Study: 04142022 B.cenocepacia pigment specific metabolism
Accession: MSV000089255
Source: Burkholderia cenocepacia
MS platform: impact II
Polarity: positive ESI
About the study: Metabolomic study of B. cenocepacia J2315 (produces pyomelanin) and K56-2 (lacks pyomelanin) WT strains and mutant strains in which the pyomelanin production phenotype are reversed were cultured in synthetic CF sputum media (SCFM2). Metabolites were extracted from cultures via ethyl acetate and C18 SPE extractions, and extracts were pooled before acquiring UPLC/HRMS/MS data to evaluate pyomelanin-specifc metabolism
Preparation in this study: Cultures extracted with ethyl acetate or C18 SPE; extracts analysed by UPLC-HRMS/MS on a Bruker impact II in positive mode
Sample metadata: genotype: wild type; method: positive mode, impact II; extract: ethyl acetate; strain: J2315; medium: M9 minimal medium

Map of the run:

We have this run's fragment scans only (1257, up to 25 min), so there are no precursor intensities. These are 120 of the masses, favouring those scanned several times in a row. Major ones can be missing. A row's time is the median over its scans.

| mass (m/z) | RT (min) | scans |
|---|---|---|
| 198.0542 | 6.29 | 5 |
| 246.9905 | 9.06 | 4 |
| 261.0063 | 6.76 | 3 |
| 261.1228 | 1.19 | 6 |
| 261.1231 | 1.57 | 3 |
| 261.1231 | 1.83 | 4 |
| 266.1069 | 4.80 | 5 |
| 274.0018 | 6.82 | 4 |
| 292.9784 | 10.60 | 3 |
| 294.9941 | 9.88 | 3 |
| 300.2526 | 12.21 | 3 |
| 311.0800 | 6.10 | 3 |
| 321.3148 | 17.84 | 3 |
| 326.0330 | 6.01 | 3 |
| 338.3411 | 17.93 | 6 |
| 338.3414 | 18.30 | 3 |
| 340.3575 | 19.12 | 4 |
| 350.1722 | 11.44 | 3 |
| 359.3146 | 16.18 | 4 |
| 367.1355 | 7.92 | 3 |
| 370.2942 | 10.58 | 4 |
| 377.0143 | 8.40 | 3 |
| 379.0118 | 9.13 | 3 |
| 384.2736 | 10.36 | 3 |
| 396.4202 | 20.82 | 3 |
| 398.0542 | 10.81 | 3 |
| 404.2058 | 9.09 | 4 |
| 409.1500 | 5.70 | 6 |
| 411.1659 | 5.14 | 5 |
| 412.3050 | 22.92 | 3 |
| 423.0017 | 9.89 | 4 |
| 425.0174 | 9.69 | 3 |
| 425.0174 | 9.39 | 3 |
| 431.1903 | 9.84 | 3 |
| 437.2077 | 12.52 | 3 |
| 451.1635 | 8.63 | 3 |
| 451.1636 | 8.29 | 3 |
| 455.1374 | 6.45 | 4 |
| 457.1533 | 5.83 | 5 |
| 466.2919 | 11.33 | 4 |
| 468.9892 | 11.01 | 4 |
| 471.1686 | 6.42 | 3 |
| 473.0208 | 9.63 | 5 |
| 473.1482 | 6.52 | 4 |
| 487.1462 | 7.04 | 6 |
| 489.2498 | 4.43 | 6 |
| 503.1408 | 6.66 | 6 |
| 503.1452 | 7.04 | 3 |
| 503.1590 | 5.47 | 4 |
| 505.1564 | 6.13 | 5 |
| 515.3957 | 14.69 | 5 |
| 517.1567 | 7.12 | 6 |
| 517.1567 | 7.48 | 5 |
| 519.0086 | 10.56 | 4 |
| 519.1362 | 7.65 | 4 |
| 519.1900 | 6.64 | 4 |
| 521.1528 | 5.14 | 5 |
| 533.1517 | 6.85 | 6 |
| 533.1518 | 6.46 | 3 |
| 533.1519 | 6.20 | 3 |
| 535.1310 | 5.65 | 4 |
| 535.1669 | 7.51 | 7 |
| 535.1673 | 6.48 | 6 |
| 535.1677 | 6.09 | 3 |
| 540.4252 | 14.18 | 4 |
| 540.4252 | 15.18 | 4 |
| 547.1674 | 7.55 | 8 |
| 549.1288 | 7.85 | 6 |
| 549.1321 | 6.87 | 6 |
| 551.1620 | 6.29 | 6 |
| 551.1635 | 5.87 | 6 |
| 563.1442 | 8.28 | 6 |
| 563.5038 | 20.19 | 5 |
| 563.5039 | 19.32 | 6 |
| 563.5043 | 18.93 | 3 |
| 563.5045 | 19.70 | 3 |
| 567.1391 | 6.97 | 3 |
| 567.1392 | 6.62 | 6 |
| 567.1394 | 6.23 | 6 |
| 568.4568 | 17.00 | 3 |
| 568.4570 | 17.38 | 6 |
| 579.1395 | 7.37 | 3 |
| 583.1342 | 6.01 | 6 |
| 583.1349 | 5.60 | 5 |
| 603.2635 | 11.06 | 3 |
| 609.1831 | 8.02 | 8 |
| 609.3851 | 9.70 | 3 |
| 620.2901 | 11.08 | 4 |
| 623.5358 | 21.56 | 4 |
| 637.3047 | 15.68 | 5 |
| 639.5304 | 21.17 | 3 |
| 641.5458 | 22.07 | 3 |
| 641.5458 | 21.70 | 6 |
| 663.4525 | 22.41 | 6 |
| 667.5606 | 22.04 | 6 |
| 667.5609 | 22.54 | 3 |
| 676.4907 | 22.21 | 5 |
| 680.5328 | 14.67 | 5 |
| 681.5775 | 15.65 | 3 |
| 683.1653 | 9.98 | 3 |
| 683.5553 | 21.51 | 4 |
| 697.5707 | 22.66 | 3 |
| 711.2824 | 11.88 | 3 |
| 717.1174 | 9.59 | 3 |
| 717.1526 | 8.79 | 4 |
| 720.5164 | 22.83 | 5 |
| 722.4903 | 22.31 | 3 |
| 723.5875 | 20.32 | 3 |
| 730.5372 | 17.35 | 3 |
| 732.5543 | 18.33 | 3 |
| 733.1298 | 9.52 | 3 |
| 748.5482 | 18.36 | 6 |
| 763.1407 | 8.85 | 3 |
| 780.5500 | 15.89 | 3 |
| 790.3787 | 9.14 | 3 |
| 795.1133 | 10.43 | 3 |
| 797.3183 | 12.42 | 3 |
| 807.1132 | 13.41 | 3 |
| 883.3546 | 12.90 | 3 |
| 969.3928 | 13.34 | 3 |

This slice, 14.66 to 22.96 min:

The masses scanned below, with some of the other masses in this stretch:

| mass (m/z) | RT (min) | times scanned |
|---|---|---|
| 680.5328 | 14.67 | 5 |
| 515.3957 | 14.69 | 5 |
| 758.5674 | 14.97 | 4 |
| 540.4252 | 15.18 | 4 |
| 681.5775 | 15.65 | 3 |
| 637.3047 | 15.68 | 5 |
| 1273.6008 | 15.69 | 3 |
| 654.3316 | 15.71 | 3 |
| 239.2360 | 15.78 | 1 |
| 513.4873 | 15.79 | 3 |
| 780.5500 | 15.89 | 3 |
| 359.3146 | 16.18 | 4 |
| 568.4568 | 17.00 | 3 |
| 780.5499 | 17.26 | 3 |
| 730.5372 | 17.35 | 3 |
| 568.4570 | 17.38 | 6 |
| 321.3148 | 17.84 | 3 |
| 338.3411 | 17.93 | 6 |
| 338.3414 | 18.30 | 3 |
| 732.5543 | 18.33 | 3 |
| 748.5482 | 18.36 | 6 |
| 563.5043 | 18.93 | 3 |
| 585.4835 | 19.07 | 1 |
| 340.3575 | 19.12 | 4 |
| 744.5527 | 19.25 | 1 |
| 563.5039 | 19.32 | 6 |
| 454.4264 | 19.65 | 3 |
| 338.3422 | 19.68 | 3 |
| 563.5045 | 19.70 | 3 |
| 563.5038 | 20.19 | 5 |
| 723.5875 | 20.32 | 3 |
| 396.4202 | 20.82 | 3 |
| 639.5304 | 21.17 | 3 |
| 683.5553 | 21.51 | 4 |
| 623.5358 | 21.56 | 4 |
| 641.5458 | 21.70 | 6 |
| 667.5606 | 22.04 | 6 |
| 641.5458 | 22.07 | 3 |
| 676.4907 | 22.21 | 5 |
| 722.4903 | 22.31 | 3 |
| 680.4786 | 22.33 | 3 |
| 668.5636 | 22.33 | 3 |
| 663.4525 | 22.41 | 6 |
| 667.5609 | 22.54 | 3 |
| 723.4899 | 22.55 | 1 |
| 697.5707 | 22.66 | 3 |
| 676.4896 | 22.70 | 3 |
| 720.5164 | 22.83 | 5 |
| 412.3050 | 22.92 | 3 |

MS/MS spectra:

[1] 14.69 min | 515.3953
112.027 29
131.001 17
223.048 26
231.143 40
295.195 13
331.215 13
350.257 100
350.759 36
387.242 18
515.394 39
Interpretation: No confident formula. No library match.

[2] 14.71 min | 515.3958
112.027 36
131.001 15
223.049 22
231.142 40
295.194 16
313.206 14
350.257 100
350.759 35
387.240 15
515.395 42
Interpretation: No confident formula. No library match.

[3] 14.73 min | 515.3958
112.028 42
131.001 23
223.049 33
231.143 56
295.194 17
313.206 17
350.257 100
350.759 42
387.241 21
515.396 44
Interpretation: No confident formula. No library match.

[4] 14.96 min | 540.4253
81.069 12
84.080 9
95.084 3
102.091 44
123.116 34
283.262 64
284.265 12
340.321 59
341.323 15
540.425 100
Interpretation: Ion C31H58NO6+, likely [M+H]+ of C31H57NO6; structure open. Confidence 0.79. Class: Fatty Acyls.
Structure candidates for C31H57NO6 [M+H]+, most likely first:
  CCCCCCCCCCCCCCCC(=O)OCCN1C(C)(C)CC(OC(=O)CCC(=O)O)CC1(C)C (in silico), p=0.23
  not listed, p=0.77
Peaks:
  540.425 = precursor
  340.321 = C21H42NO2+
  283.262 = C18H35O2+
  123.116 = C9H15+
  102.091 = C5H12NO+
  95.084 = C7H11+
  84.080 = C5H10N+
  81.069 = C6H9+

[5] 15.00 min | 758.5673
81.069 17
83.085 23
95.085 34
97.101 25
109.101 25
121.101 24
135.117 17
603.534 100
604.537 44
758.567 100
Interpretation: Ion formula probably C42H81NO8P+.
Peaks:
  758.567 = precursor
  603.534 = C39H71O4+
  135.117 = C10H15+
  121.101 = C9H13+
  109.101 = C8H13+
  97.101 = C7H13+
  95.085 = C7H11+
  83.085 = C6H11+
  81.069 = C6H9+

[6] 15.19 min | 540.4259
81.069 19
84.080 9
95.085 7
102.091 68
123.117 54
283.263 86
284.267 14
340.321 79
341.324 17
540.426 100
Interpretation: Ion C31H58NO6+, likely [M+H]+ of C31H57NO6; structure open. Confidence 0.79. Class: Fatty Acyls.
Structure candidates for C31H57NO6 [M+H]+, most likely first:
  CCCCCCCCCCCCCCCC(=O)OCCN1C(C)(C)CC(OC(=O)CCC(=O)O)CC1(C)C (in silico), p=0.23
  not listed, p=0.77
Peaks:
  540.426 = precursor
  340.321 = C21H42NO2+
  283.263 = C18H35O2+
  123.117 = C9H15+
  102.091 = C5H12NO+
  95.085 = C7H11+
  84.080 = C5H10N+
  81.069 = C6H9+

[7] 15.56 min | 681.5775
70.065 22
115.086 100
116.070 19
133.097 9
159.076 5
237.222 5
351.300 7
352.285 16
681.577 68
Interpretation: [M+H]+ of C40H76N2O6; a weak lead is CCCCCCCCCCCCCC(CC(=O)NC(CCCN)C(=O)O)OC(=O)CC(O)CCCCCCCC1CC1CCCCCC or something close to it. Confidence 0.53. Class: Carboxylic acids and derivatives.
Peaks:
  681.577 = precursor
  352.285 = C21H38NO3+
  351.300 = C21H39N2O2+
  237.222 = C16H29O+
  159.076 = C6H11N2O3+
  133.097 = C5H13N2O2+
  116.070 = C5H10NO2+
  115.086 = C5H11N2O+
  70.065 = C4H8N+

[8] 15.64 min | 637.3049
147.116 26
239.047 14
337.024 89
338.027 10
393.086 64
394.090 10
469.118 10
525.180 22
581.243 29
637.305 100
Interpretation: Ion C33H51O8P2+, likely [M+H]+ of C33H50O8P2; structure open. Confidence 0.80.
Structure candidates for C33H50O8P2 [M+H]+, most likely first:
  CC(C)(C)c1ccc(OP2(=O)OCC3(CO2)COP(=O)(Oc2ccc(C(C)(C)C)cc2C(C)(C)C)OC3)c(C(C)(C)C)c1, p=0.48
  not listed, p=0.52
Peaks:
  637.305 = precursor
  581.243 = C29H43O8P2+ (C4H8 lost)
  525.180 = C25H35O8P2+
  469.118 = C21H27O8P2+
  393.086 = C15H23O8P2+
  147.116 = C11H15+

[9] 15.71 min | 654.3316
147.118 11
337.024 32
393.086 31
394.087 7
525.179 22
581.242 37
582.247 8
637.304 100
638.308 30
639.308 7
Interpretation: Comes out with scan 8, and the two masses fit one molecule, C33H50O8P2, as [M+H]+ there and [M+NH4]+ here. Tentatively CC(C)(C)c1ccc(OP2(=O)OCC3(CO2)COP(=O)(Oc2ccc(C(C)(C)C)cc2C(C)(C)C)OC3)c(C(C)(C)C)c1 (C33H50O8P2, [M+NH4]+). Confidence 0.60.
Structure candidates for C33H50O8P2 [M+NH4]+, most likely first:
  CC(C)(C)c1ccc(OP2(=O)OCC3(CO2)COP(=O)(Oc2ccc(C(C)(C)C)cc2C(C)(C)C)OC3)c(C(C)(C)C)c1, p=0.60
  not listed, p=0.40
Peaks:
  637.304 = C33H51O8P2+ (NH3 lost)
  581.242 = C29H43O8P2+ (C4H11N lost)
  525.179 = C25H35O8P2+
  393.086 = C15H23O8P2+

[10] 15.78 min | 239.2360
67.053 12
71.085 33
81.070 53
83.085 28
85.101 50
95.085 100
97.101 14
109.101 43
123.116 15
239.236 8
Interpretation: Composition C16H31O+; not identified further. Confidence 1.00. Class: Fatty Acyls. Possibly formed in the source.
Peaks:
  239.236 = precursor
  123.116 = C9H15+
  109.101 = C8H13+
  97.101 = C7H13+
  95.085 = C7H11+
  85.101 = C6H13+
  83.085 = C6H11+
  81.070 = C6H9+
  71.085 = C5H11+
  67.053 = C5H7+

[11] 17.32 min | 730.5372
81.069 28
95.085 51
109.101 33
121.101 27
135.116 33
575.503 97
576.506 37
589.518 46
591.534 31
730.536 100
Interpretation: PE 35:2, C40H76NO8P, [M+H]+; phosphatidylethanolamine by its class-specific fragments.
Peaks:
  730.536 = precursor
  591.534 = C38H71O4+
  589.518 = C38H69O4+
  575.503 = C37H67O4+
  135.116 = C10H15+
  121.101 = C9H13+
  109.101 = C8H13+
  95.085 = C7H11+
  81.069 = C6H9+

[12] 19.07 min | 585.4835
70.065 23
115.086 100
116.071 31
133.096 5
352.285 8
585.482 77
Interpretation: Ion formula probably C33H65N2O6+. Confidence 0.73.
Peaks:
  585.482 = precursor
  352.285 = C21H38NO3+
  133.096 = C5H13N2O2+
  116.071 = C5H10NO2+
  115.086 = C5H11N2O+
  70.065 = C4H8N+

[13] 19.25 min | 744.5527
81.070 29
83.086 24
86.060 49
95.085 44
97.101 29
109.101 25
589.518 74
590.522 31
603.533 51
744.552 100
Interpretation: Level 3: PE 36:2 | C41H78NO8P | [M+H]+.
Peaks:
  744.552 = precursor
  603.533 = C39H71O4+
  589.518 = C38H69O4+
  109.101 = C8H13+
  97.101 = C7H13+
  95.085 = C7H11+
  86.060 = C4H8NO+
  83.086 = C6H11+
  81.070 = C6H9+

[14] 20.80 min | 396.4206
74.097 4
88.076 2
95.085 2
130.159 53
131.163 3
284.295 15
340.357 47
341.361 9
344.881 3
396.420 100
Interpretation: Ion C26H54NO+, likely [M+H]+ of C26H53NO; structure open. Confidence 0.96.
Structure candidates for C26H53NO [M+H]+, most likely first:
  N,N-dibutyloctadecanamide, CCCCCCCCCCCCCCCCCC(=O)N(CCCC)CCCC, p=0.35
  N,N-bis(2-methylpropyl)octadecanamide, CCCCCCCCCCCCCCCCCC(=O)N(CC(C)C)CC(C)C, p=0.07
  not listed, p=0.58
Peaks:
  396.420 = precursor
  340.357 = C22H46NO+ (C4H8 lost)
  284.295 = C18H38NO+
  130.159 = C8H20N+
  95.085 = C7H11+
  88.076 = C4H10NO+
  74.097 = C4H12N+

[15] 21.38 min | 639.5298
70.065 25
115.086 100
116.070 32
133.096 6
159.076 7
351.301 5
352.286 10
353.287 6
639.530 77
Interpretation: Ion C37H71N2O6+, likely [M+H]+ of C37H70N2O6; structure open. Confidence 0.92. Class: Carboxylic acids and derivatives.
Peaks:
  639.530 = precursor
  352.286 = C21H38NO3+
  159.076 = C6H11N2O3+
  133.096 = C5H13N2O2+
  116.070 = C5H10NO2+
  115.086 = C5H11N2O+
  70.065 = C4H8N+

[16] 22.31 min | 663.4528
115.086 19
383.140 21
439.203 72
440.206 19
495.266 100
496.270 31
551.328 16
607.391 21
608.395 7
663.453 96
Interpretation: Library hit: Tris(2,4-di-tert-butylphenyl)phosphate; C42H63O4P; [M+H]+; CC(C)(C)c1ccc(OP(=O)(Oc2ccc(C(C)(C)C)cc2C(C)(C)C)Oc2ccc(C(C)(C)C)cc2C(C)(C)C)c(C(C)(C)C)c1.
Peaks:
  663.453 = precursor
  607.391 = C38H56O4P+ (C4H8 lost)
  551.328 = C34H48O4P+
  495.266 = C30H40O4P+
  439.203 = C26H32O4P+
  383.140 = C22H24O4P+

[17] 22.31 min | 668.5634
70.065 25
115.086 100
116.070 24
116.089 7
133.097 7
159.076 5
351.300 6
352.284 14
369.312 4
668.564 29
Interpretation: Ion C39H75N2O6+, likely [M+H]+ of C39H74N2O6; structure open. Confidence 0.82. Class: Carboxylic acids and derivatives. The selected precursor is its M+1 isotope peak.

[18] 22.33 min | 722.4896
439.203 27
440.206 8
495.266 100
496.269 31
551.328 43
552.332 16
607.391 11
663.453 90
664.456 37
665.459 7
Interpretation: Ion formula probably C44H69NO5P+. Confidence 0.58.
Peaks:
  663.453 = C42H64O4P+ (C2H5NO lost)
  607.391 = C38H56O4P+
  551.328 = C34H48O4P+
  495.266 = C30H40O4P+
  439.203 = C26H32O4P+

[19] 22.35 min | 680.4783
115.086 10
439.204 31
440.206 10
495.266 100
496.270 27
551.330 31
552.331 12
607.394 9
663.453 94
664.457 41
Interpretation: Comes out with scan 16, and together they fit one molecule, C42H63O4P, as [M+H]+ there and [M+NH4]+ here. Likely Tris(2,4-di-tert-butylphenyl)phosphate, CC(C)(C)c1ccc(OP(=O)(Oc2ccc(C(C)(C)C)cc2C(C)(C)C)Oc2ccc(C(C)(C)C)cc2C(C)(C)C)c(C(C)(C)C)c1 (C42H63O4P, [M+NH4]+). Confidence 0.83. Class: Organic phosphoric acids and derivatives.
Structure candidates for C42H63O4P [M+NH4]+, most likely first:
  Tris(2,4-di-tert-butylphenyl)phosphate, CC(C)(C)c1ccc(OP(=O)(Oc2ccc(C(C)(C)C)cc2C(C)(C)C)Oc2ccc(C(C)(C)C)cc2C(C)(C)C)c(C(C)(C)C)c1, p=0.83
  not listed, p=0.17
Peaks:
  663.453 = C42H64O4P+ (NH3 lost)
  607.394 = C38H56O4P+ (C4H11N lost)
  551.330 = C34H48O4P+
  495.266 = C30H40O4P+
  439.204 = C26H32O4P+

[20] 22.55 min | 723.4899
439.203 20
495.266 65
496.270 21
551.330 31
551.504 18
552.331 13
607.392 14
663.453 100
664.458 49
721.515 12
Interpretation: Ion formula probably C39H73NaO8P+. This ion alone may not settle the call. Some main peaks are unassigned, so the spectrum may be mixed.

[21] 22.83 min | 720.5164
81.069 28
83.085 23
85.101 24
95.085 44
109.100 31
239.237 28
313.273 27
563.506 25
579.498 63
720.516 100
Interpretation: Ion formula probably C38H75NO9P+. Confidence 0.57.
Peaks:
  720.516 = precursor
  579.498 = C36H67O5+
  563.506 = C36H67O4+
  313.273 = C19H37O3+
  239.237 = C16H31O+
  109.100 = C8H13+
  95.085 = C7H11+
  85.101 = C6H13+
  83.085 = C6H11+
  81.069 = C6H9+

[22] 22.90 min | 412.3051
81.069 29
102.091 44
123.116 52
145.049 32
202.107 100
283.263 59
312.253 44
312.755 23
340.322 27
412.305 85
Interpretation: Ion formula probably C23H42NO5+. Confidence 0.61.
Peaks:
  412.305 = precursor
  340.322 = C21H42NO2+ (C2O3 lost)
  312.253 = C18H34NO3+
  283.263 = C18H35O2+
  202.107 = C9H16NO4+
  145.049 = C6H9O4+
  123.116 = C9H15+
  102.091 = C5H12NO+
  81.069 = C6H9+

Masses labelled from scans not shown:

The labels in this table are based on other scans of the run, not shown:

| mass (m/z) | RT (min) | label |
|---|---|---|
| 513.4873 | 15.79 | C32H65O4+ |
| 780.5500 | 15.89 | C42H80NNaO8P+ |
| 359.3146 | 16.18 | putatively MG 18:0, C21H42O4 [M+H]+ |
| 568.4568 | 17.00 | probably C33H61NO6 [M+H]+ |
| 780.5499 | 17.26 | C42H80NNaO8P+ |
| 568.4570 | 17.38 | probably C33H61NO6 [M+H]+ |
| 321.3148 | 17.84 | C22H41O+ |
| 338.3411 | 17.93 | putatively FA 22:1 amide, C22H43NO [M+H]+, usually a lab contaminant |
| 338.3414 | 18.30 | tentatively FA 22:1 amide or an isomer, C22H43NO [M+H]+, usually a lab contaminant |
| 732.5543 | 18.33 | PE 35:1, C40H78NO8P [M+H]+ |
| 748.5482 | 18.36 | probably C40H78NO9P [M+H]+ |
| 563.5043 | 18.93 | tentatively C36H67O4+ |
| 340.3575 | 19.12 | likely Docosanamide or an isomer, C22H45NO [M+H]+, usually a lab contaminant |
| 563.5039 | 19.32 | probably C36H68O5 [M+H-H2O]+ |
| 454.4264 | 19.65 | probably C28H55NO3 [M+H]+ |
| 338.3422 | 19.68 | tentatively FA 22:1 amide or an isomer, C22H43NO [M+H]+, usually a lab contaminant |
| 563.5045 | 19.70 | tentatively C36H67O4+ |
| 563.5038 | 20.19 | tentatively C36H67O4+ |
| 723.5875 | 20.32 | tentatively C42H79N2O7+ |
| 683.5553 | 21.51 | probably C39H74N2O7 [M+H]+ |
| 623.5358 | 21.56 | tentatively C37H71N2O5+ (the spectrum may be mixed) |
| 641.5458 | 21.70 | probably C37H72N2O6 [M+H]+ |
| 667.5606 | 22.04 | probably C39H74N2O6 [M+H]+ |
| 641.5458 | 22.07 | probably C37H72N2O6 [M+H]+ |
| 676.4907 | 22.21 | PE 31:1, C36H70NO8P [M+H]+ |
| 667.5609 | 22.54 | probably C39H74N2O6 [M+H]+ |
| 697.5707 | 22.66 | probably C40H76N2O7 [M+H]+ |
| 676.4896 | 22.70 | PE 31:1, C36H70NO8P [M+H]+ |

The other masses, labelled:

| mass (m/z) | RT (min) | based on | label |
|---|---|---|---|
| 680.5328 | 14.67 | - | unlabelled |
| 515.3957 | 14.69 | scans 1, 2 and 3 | unlabelled |
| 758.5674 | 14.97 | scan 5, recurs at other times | tentatively C42H81NO8P+ (perhaps background, or a peak's tail) |
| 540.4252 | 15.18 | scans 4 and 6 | probably C31H57NO6 [M+H]+ |
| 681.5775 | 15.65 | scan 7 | tentatively CCCCCCCCCCCCCC(CC(=O)NC(CCCN)C(=O)O)OC(=O)CC(O)CCCCCCCC1CC1CCCCCC or an isomer, C40H76N2O6 [M+H]+ |
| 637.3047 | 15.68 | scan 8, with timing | probably [M+H]+ of the molecule that gives 654.3316 (C33H50O8P2), usually a lab contaminant |
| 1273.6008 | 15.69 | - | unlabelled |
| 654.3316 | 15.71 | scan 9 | tentatively CC(C)(C)c1ccc(OP2(=O)OCC3(CO2)COP(=O)(Oc2ccc(C(C)(C)C)cc2C(C)(C)C)OC3)c(C(C)(C)C)c1, C33H50O8P2 [M+NH4]+, usually a lab contaminant |
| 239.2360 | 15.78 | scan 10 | C16H31O+ |
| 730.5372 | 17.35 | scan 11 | PE 35:2, C40H76NO8P [M+H]+ |
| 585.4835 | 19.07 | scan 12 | tentatively C33H65N2O6+ |
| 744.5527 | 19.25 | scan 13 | PE 36:2, C41H78NO8P [M+H]+ |
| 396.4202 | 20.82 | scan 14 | probably C26H53NO [M+H]+ |
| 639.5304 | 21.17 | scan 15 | probably C37H70N2O6 [M+H]+ |
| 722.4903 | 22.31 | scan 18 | tentatively C44H69NO5P+ |
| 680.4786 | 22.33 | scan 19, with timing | probably [M+NH4]+ of the molecule that gives 663.4525 (putatively Tris(2,4-di-tert-butylphenyl)phosphate), usually a lab contaminant |
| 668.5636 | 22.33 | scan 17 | perhaps an isotope peak of C39H75N2O6+ |
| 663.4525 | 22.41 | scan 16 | putatively Tris(2,4-di-tert-butylphenyl)phosphate, C42H63O4P [M+H]+, usually a lab contaminant |
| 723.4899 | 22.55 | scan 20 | tentatively C39H73NaO8P+ (the spectrum may be mixed) |
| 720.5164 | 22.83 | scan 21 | tentatively C38H75NO9P+ |
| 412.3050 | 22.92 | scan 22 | tentatively C23H42NO5+ |

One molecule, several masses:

- At 15.71 min, 2 masses probably come from one molecule, tentatively CC(C)(C)c1ccc(OP2(=O)OCC3(CO2)COP(=O)(Oc2ccc(C(C)(C)C)cc2C(C)(C)C)OC3)c(C(C)(C)C)c1 (C33H50O8P2), usually a lab contaminant: 654.3316 [M+NH4]+ and 637.3047 [M+H]+.
- At 22.41 min, 2 masses probably come from one molecule, putatively Tris(2,4-di-tert-butylphenyl)phosphate (C42H63O4P), usually a lab contaminant: 663.4525 [M+H]+ and 680.4786 [M+NH4]+.